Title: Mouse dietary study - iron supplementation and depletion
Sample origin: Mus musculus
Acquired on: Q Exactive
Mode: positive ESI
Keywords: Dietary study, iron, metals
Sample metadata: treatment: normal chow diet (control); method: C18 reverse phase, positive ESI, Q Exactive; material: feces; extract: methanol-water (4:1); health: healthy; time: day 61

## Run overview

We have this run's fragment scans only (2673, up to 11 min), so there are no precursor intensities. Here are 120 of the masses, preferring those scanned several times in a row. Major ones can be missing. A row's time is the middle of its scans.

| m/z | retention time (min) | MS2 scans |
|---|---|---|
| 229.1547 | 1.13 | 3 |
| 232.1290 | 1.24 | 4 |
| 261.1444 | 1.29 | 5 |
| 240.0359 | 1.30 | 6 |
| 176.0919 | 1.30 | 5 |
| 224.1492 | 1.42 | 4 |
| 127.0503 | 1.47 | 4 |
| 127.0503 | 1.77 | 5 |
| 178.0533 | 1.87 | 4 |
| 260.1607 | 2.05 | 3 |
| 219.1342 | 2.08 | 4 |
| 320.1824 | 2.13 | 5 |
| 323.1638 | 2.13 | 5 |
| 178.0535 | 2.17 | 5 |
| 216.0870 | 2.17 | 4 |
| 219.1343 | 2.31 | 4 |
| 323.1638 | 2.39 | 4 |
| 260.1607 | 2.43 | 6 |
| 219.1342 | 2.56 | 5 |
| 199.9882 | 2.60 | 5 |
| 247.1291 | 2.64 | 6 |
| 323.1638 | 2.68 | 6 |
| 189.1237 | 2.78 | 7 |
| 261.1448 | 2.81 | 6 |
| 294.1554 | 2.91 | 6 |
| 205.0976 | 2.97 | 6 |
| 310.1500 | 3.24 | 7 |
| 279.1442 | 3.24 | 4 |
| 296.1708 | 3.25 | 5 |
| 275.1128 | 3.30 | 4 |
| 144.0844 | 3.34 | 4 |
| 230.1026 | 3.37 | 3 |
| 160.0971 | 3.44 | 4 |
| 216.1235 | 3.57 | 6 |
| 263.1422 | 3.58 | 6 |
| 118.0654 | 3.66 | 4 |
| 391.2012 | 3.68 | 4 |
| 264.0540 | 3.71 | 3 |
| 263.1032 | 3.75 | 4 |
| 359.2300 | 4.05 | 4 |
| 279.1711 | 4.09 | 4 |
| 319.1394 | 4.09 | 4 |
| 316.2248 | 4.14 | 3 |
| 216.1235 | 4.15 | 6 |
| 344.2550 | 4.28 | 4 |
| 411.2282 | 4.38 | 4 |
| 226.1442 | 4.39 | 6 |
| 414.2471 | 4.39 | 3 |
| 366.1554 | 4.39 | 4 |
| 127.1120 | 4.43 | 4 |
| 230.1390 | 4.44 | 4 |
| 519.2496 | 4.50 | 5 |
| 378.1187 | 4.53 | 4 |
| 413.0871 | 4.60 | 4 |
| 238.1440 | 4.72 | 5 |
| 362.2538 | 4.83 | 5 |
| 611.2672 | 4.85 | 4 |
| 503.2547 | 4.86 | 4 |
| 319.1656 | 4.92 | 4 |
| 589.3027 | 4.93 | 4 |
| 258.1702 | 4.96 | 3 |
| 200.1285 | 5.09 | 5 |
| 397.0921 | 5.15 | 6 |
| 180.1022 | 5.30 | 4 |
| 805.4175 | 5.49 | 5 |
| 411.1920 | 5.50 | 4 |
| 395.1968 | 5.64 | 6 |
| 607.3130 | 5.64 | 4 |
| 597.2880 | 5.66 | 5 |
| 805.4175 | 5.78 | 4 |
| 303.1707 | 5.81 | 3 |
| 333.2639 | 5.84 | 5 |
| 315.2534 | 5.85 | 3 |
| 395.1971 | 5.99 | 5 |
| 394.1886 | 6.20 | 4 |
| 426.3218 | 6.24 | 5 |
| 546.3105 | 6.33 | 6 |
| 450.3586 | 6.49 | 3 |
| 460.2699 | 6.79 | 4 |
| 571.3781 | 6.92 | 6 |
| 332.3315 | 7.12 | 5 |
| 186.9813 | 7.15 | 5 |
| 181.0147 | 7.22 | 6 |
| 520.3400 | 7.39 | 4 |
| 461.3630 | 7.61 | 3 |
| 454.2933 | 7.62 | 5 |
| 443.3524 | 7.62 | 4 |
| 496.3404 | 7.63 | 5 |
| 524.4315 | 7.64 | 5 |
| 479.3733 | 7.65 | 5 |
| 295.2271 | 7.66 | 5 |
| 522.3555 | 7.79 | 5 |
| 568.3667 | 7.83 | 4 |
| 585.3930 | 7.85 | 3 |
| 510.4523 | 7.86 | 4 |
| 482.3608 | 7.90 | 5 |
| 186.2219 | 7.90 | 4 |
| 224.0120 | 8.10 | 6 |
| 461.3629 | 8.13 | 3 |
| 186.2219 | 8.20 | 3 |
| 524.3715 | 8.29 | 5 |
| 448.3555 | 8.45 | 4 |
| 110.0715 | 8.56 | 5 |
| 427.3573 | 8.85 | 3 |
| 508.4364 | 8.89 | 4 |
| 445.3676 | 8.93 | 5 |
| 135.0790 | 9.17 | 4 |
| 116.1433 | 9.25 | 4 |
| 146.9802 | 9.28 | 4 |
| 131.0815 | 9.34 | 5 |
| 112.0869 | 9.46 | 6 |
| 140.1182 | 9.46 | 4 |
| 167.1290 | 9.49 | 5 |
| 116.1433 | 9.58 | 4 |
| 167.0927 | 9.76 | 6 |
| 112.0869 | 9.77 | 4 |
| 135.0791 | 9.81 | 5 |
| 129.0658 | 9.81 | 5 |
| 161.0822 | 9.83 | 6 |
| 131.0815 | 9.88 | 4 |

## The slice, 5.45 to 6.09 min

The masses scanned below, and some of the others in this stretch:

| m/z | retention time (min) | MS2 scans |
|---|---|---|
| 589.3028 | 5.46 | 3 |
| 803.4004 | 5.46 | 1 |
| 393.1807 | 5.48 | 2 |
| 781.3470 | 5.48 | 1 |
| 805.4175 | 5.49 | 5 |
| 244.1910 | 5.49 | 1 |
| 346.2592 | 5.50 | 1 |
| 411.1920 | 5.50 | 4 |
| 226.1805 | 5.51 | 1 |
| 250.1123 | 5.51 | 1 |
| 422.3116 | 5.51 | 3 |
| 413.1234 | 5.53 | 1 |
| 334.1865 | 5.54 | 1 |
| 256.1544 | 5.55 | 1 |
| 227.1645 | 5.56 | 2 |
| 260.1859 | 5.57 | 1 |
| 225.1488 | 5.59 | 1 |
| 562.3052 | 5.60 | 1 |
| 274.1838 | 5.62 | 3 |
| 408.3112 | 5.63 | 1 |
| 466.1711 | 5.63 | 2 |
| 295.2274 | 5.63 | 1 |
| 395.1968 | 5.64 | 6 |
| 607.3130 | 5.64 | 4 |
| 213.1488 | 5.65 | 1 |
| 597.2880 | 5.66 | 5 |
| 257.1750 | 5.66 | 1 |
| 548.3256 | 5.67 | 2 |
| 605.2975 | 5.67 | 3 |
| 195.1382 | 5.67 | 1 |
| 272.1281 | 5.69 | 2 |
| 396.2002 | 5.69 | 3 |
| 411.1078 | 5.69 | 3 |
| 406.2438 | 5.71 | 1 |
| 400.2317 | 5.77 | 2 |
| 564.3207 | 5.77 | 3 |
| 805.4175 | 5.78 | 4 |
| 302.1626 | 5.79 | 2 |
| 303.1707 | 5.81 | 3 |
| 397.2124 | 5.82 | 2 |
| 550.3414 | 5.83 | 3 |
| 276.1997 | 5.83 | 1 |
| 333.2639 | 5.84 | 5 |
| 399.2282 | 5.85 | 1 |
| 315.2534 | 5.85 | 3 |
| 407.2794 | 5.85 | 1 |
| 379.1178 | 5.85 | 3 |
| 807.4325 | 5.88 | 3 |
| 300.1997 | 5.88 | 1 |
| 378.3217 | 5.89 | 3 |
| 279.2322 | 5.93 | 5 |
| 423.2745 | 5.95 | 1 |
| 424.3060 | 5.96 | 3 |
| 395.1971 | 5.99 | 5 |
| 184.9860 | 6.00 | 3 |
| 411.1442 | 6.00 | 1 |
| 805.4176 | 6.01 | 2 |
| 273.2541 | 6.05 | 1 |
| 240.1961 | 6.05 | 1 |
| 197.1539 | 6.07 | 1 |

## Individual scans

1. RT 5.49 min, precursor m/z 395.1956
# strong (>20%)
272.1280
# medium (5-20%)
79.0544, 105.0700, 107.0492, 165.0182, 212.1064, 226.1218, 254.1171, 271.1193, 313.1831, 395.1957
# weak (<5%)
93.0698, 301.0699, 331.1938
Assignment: By mass alone: 107.0492 C7H7O+, 105.0700 C8H9+, 79.0544 C6H7+. Candidate ion formulas, none certain: C23H27N2O4+, score 0.09.

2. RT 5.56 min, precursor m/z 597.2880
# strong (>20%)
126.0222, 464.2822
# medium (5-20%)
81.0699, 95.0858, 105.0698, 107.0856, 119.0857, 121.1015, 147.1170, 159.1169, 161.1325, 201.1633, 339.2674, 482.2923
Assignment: Assigned ions: 339.2674 C24H35O+, 201.1633 C15H21+, 161.1325 C12H17+, 147.1170 C11H15+, 126.0222 C2H8NO3S+, 107.0856 C8H11+. [M+NH4]+ of C26H45NO9S2; probably Taurochenodeoxycholic acid 3-sulfate, CC(CCC(=O)NCCS(=O)(=O)O)C1CCC2C3C(O)CC4CC(OS(=O)(=O)O)CCC4(C)C3CCC12C or a near isomer. Estimated probability 0.87. Class: Steroids and steroid derivatives.
Possible structures for C26H45NO9S2 [M+NH4]+ (probability):
- Taurochenodeoxycholic acid 3-sulfate, CC(CCC(=O)NCCS(=O)(=O)O)C1CCC2C3C(O)CC4CC(OS(=O)(=O)O)CCC4(C)C3CCC12C: 25%
- Taurochenodeoxycholic acid 7-sulfate, CC(CCC(=O)NCCS(=O)(=O)O)C1CCC2C3C(OS(=O)(=O)O)CC4CC(O)CCC4(C)C3CCC12C: 12%
- taurodeoxycholic acid 3-sulfate, CC(CCC(=O)NCCS(=O)(=O)O)C1CCC2C3CCC4CC(OS(=O)(=O)O)CCC4(C)C3CC(O)C12C: 9%
- something else: 54%

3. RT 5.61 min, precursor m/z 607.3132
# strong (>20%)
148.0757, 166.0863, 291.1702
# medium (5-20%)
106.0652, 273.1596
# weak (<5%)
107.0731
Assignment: Best ion formula, uncertain: C33H43N4O7+. Estimated probability 0.88. Class: Tetrapyrroles and derivatives.

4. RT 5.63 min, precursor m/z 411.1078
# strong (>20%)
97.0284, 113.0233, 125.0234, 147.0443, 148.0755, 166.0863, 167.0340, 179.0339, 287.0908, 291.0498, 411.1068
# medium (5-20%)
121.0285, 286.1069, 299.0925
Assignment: Likely formula C22H18O8 ([M+H]+, ion C22H19O8+). Estimated probability 0.93.

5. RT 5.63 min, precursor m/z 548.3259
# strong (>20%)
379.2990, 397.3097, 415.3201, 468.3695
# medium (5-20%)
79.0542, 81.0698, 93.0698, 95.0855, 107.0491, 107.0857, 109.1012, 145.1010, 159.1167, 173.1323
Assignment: Precursor loses SO3 to 468.3695. The ion is C27H50NO8S+. Estimated probability 1.00. Class: Steroids and steroid derivatives.

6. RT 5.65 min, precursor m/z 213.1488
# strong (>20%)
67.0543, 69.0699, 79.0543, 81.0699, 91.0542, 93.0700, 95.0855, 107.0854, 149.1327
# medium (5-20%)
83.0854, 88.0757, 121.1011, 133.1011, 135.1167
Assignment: The ion is C12H21O3+. Estimated probability 1.00.

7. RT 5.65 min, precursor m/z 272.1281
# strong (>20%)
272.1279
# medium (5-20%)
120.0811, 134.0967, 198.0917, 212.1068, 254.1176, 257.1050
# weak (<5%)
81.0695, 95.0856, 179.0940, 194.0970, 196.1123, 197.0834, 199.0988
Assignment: The ion is C16H18NO3+. Estimated probability 0.99.

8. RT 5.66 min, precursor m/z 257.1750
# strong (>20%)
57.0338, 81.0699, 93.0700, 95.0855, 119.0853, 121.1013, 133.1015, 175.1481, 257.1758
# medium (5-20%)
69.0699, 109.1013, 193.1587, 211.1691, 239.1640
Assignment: Assigned product ions: 175.1481 C13H19+, 121.1013 C9H13+, 119.0853 C9H11+, 93.0700 C7H9+. Likely formula C14H24O4 ([M+H]+, ion C14H25O4+). Estimated probability 0.93.

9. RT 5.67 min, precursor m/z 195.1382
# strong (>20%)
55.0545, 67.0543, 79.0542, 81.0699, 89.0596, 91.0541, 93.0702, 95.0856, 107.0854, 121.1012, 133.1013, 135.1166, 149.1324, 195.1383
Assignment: Fragments: 135.1166 C10H15+, 95.0856 C7H11+, 93.0702 C7H9+, 81.0699 C6H9+, 79.0542 C6H7+, 67.0543 C5H7+. The ion is C12H19O2+. Estimated probability 1.00.

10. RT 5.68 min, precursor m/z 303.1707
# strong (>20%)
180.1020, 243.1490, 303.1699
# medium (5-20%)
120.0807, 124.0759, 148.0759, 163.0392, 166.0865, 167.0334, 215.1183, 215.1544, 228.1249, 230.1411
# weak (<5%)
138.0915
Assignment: The ion is C17H23N2O3+. Estimated probability 0.96.

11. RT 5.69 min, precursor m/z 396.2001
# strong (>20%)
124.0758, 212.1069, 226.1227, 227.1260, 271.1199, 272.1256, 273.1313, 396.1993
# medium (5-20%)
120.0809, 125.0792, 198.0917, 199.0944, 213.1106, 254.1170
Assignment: By mass alone: 124.0758 C7H10NO+, 120.0809 C8H10N+.

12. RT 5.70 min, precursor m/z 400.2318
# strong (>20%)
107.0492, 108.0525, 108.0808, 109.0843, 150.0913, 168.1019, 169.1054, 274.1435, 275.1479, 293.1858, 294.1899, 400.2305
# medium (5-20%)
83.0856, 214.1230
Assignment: By mass alone: 150.0913 C9H12NO+, 108.0808 C7H10N+, 107.0492 C7H7O+, 83.0856 C6H11+.

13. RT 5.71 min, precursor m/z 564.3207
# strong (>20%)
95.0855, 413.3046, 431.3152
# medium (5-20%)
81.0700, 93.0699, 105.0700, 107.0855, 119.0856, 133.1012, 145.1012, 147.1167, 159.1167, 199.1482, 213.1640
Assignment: Peaks explained: 145.1012 C11H13+, 95.0855 C7H11+. Likely formula C27H46O9S ([M+NH4]+, ion C27H50NO9S+).

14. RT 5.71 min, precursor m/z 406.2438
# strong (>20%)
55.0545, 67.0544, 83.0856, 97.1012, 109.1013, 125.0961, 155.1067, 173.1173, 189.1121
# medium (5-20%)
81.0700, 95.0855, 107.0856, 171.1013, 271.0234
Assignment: Likely formula C19H32O8 ([M+NH4]+, ion C19H36NO8+). Estimated probability 0.98. Class: Fatty Acyls.
Possible structures for C19H32O8 [M+NH4]+ (probability):
- 9-(8-carboxyoctanoyloxymethoxy)-9-oxononanoic acid, O=C(O)CCCCCCCC(=O)OCOC(=O)CCCCCCCC(=O)O: 20%
- O=C(O)CCCCCCCC(=O)OC(CCCCCCCC(=O)O)C(=O)O (in silico): 3%
- something else: 77%

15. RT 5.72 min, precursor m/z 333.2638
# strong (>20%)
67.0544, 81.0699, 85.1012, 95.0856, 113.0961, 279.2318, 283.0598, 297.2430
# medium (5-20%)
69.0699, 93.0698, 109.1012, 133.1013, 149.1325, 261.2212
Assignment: Peaks explained: 279.2318 C18H31O2+, 81.0699 C6H9+. Likely formula C18H36O5 ([M+H]+, ion C18H37O5+). Estimated probability 0.97. Class: Fatty Acyls.
Possible structures for C18H36O5 [M+H]+ (probability):
- CCCCCC(O)C(O)CC(O)CCCCCCCCC(=O)O (in silico): 5%
- 9,10,13-trihydroxystearic acid, CCCCCC(O)CCC(O)C(O)CCCCCCCC(=O)O: 4%
- 9,12,13-trihydroxyoctadecanoic acid, CCCCCC(O)C(O)CCC(O)CCCCCCCC(=O)O (in silico): 3%
- something else: 88%

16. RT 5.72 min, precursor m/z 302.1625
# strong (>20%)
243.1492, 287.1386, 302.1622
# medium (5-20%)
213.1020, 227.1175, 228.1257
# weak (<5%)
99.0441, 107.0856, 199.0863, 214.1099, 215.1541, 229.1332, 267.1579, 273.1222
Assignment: By mass alone: 107.0856 C8H11+, 99.0441 C5H7O2+.

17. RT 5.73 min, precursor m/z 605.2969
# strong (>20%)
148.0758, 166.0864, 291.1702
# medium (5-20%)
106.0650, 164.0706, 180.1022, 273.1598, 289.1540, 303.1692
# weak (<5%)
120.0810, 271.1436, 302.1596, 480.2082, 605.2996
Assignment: Assigned ions: 291.1702 C16H23N2O3+, 289.1540 C16H21N2O3+, 166.0864 C9H12NO2+, 148.0758 C9H10NO+. Likely formula C33H40N4O7 ([M+H]+, ion C33H41N4O7+). Estimated probability 0.85. Class: Tetrapyrroles and derivatives.

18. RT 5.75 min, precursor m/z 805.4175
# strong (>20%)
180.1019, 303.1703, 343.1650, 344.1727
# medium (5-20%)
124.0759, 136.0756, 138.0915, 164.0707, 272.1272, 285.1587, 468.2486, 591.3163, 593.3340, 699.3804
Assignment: By mass alone: 138.0915 C8H12NO+, 136.0756 C8H10NO+, 124.0759 C7H10NO+.

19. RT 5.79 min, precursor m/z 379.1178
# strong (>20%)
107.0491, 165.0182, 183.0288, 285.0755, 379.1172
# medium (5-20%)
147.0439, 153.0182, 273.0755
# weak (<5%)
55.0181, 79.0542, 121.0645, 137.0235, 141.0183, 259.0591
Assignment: Assigned product ions: 285.0755 C16H13O5+, 165.0182 C8H5O4+. Likely formula C22H18O6 ([M+H]+, ion C22H19O6+). Estimated probability 0.98. Class: Diarylheptanoids.
Possible structures for C22H18O6 [M+H]+ (probability):
- Phelligrin A, O=C1CC(c2ccc(O)cc2)Oc2cc(O)c(Cc3ccccc3O)c(O)c21: 13%
- O=C1CC(c2ccc(O)cc2)Oc2c(Cc3ccccc3O)c(O)cc(O)c21 (in silico): 4%
- something else: 83%

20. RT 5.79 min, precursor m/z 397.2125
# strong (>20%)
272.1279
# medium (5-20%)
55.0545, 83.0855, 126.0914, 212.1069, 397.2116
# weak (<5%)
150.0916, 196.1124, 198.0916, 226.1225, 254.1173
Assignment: Fragments: 272.1279 C16H18NO3+, 126.0914 C7H12NO+, 83.0855 C6H11+, 55.0545 C4H7+. The ion is C23H29N2O4+. Estimated probability 0.98.

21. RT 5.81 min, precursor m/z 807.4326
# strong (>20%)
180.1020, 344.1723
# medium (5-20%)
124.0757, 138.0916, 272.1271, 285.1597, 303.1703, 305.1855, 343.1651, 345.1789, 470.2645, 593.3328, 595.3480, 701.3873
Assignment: By mass alone: 138.0916 C8H12NO+, 124.0757 C7H10NO+.

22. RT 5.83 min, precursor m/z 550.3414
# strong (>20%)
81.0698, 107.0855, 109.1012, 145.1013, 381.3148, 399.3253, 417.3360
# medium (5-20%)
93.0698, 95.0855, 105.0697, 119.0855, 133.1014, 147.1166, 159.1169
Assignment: Assigned product ions: 145.1013 C11H13+, 107.0855 C8H11+, 81.0698 C6H9+. The ion is C27H52NO8S+.

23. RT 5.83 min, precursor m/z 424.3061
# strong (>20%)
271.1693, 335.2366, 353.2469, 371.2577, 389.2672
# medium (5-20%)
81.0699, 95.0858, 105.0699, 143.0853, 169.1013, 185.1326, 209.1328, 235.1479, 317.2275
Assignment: Fragment formulas: 371.2577 C24H35O3+, 353.2469 C24H33O2+, 335.2366 C24H31O+, 95.0858 C7H11+. [M+NH4]+ of C24H38O5. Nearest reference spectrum 3-Dehydrocholic acid, CC(CCC(=O)O)C1CCC2C3C(O)CC4CC(=O)CCC4(C)C3CC(O)C12C; the fit is partial, so an isomer is as likely. Belongs to Lipids and lipid-like molecules > Steroids and steroid derivatives.

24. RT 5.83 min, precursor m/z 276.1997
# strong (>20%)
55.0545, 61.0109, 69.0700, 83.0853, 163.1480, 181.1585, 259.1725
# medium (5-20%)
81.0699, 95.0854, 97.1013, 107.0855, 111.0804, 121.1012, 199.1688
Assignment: Precursor loses NH3 to 259.1725. Candidate ion formulas, none certain: C14H30NO2S+, score 0.86. The first would be C14H29NO2S as [M+H]+. If C14H30NO2S+: fragments: 259.1725 C14H27O2S+, 181.1585 C12H21O+, 163.1480 C12H19+.

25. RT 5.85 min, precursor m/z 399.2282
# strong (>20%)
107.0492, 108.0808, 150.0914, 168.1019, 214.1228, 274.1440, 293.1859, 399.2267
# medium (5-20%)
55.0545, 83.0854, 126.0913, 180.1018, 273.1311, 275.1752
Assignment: Likely formula C23H30N2O4 ([M+H]+, ion C23H31N2O4+). Estimated probability 0.81.

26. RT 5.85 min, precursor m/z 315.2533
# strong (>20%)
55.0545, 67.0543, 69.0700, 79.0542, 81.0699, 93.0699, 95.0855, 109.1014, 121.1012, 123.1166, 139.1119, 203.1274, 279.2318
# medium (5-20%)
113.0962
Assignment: Appears at about the same time as scan 15, and together they fit one molecule, C18H36O5, as [M+H]+ there and [M+H-H2O]+ here. Without that clue: Precursor loses 2 H2O to 279.2318. A weak lead: FA 18:1;O2, C18H34O4, [M+H]+. Estimated probability 0.55.

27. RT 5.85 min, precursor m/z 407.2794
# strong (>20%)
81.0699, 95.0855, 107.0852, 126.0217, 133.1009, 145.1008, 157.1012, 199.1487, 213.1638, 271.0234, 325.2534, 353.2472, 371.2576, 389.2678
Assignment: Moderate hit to 3-alpha-7-beta-12-keto, CC(CCC(=O)O)C1CCC2C3C(O)CC4CC(O)CCC4(C)C3CC(=O)C12C; C24H38O5 as [M+H]+. The formula is firmer than the structure. Compound class: Steroids and steroid derivatives.

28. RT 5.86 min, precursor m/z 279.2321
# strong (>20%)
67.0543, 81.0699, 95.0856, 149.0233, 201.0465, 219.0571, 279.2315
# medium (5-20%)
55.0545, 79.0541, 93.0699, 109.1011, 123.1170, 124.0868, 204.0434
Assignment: Appears at about the same time as scan 26, and the two masses fit one molecule, C18H34O4, as [M+H]+ there and [M+H-2H2O]+ here. That would make the ion C18H31O2+.

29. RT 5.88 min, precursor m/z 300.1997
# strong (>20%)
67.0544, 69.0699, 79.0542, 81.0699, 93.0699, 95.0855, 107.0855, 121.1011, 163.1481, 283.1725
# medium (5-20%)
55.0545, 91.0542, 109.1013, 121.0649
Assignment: Peaks explained: 283.1725 C16H27O2S+, 163.1481 C12H19+, 107.0855 C8H11+, 93.0699 C7H9+, 81.0699 C6H9+, 79.0542 C6H7+. The ion is C16H30NO2S+. Estimated probability 0.93.

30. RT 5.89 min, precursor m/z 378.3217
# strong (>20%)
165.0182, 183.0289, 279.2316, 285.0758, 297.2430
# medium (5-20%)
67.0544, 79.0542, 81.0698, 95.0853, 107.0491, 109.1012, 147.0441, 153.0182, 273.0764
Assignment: By mass alone: 107.0491 C7H7O+, 95.0853 C7H11+, 81.0698 C6H9+, 79.0542 C6H7+, 67.0544 C5H7+.

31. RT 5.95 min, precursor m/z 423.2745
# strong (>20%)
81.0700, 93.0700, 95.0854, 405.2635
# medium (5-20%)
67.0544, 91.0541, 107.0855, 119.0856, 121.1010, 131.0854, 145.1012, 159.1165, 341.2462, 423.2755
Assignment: Level 3: related to the [M+H-H2O]+ ion of cholic acid, CC(CCC(=O)O)C1CCC2C3C(O)CC4CC(O)CCC4(C)C3CC(O)C12C, with +O2 (+31.9898 Da). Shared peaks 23, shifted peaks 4. That gives C24H39O6+. The formula is firmer than the structure.

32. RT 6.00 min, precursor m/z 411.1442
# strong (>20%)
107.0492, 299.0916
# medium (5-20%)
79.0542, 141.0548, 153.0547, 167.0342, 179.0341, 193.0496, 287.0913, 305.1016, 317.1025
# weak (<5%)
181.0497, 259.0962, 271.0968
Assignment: Likely formula C23H22O7 ([M+H]+, ion C23H23O7+). Estimated probability 0.99. Class: Diarylheptanoids.

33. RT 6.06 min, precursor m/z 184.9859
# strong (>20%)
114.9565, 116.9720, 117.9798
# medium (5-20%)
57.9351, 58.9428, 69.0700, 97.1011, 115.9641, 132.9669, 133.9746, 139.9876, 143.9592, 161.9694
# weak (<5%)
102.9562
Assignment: Reads as inorganic or metal-containing ion. Estimated probability 0.80.

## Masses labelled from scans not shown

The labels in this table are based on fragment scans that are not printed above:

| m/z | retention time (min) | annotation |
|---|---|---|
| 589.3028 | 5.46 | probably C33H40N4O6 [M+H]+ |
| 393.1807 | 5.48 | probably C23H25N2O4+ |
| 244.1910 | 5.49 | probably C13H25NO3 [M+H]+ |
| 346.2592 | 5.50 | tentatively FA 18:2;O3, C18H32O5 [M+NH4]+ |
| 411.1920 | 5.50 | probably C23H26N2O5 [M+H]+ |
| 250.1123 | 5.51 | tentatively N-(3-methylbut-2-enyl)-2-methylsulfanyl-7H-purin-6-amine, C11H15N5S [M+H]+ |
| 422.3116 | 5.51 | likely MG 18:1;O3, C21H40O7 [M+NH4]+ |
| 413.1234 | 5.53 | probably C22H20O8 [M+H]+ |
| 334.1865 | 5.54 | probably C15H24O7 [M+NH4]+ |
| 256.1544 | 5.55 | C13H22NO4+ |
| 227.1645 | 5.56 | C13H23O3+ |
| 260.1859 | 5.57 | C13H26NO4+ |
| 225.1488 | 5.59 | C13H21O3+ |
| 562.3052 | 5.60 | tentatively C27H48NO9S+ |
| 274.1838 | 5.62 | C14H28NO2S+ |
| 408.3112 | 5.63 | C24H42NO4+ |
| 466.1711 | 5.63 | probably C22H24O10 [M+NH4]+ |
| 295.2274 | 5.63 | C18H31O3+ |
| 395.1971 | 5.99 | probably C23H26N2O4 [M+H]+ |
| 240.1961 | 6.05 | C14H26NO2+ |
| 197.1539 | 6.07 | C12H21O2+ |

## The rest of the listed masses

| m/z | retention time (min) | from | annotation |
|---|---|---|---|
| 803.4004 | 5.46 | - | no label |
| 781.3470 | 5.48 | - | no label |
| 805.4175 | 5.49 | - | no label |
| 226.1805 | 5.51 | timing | probably [M+H-H2O]+ of the molecule that gives 244.1910 (C13H25NO3) |
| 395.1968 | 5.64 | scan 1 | no label |
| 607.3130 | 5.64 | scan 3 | tentatively C33H43N4O7+ |
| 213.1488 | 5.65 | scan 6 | C12H21O3+ |
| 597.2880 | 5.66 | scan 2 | likely Taurochenodeoxycholic acid 3-sulfate or an isomer, C26H45NO9S2 [M+NH4]+ |
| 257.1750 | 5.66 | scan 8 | probably C14H24O4 [M+H]+ |
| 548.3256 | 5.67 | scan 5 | C27H50NO8S+ |
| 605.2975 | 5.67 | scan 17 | probably C33H40N4O7 [M+H]+ |
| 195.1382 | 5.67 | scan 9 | C12H19O2+ |
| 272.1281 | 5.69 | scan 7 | C16H18NO3+ |
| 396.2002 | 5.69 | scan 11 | no label |
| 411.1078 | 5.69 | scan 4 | probably C22H18O8 [M+H]+ |
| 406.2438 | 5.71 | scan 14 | probably C19H32O8 [M+NH4]+ |
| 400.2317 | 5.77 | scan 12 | no label |
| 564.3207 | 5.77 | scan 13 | probably C27H46O9S [M+NH4]+ |
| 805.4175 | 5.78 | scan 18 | no label |
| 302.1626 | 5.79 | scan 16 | no label |
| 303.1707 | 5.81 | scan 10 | C17H23N2O3+ |
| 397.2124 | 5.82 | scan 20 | C23H29N2O4+ |
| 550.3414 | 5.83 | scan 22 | probably C27H52NO8S+ |
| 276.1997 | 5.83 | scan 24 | no label |
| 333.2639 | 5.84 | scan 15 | probably C18H36O5 [M+H]+ |
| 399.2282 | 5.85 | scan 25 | probably C23H30N2O4 [M+H]+ |
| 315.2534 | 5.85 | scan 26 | tentatively FA 18:1;O2, C18H34O4 [M+H]+ |
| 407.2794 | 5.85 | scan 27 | tentatively 3-alpha-7-beta-12-keto or an isomer, C24H38O5 [M+H]+ |
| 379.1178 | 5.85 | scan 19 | probably C22H18O6 [M+H]+ |
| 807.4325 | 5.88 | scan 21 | no label |
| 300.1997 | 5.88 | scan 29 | C16H30NO2S+ |
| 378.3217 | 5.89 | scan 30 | no label |
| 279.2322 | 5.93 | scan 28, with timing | probably [M+H-2H2O]+ of the molecule that gives 315.2534 (tentatively FA 18:1;O2) |
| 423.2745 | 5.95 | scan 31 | C24H39O6+ |
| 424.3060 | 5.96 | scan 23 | tentatively 3-Dehydrocholic acid or an isomer, C24H38O5 [M+NH4]+ |
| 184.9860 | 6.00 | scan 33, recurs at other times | probably an inorganic or metal-containing ion (perhaps background, or a peak's tail) |
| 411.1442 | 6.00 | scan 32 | probably C23H22O7 [M+H]+ |
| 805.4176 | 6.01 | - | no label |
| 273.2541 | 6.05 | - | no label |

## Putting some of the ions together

- At 5.49 min, 2 masses probably come from one molecule, C13H25NO3: 244.1910 [M+H]+ and 226.1805 [M+H-H2O]+.
- At 5.85 min, 2 masses probably come from one molecule, tentatively FA 18:1;O2 (C18H34O4): 315.2534 [M+H]+ and 279.2322 [M+H-2H2O]+.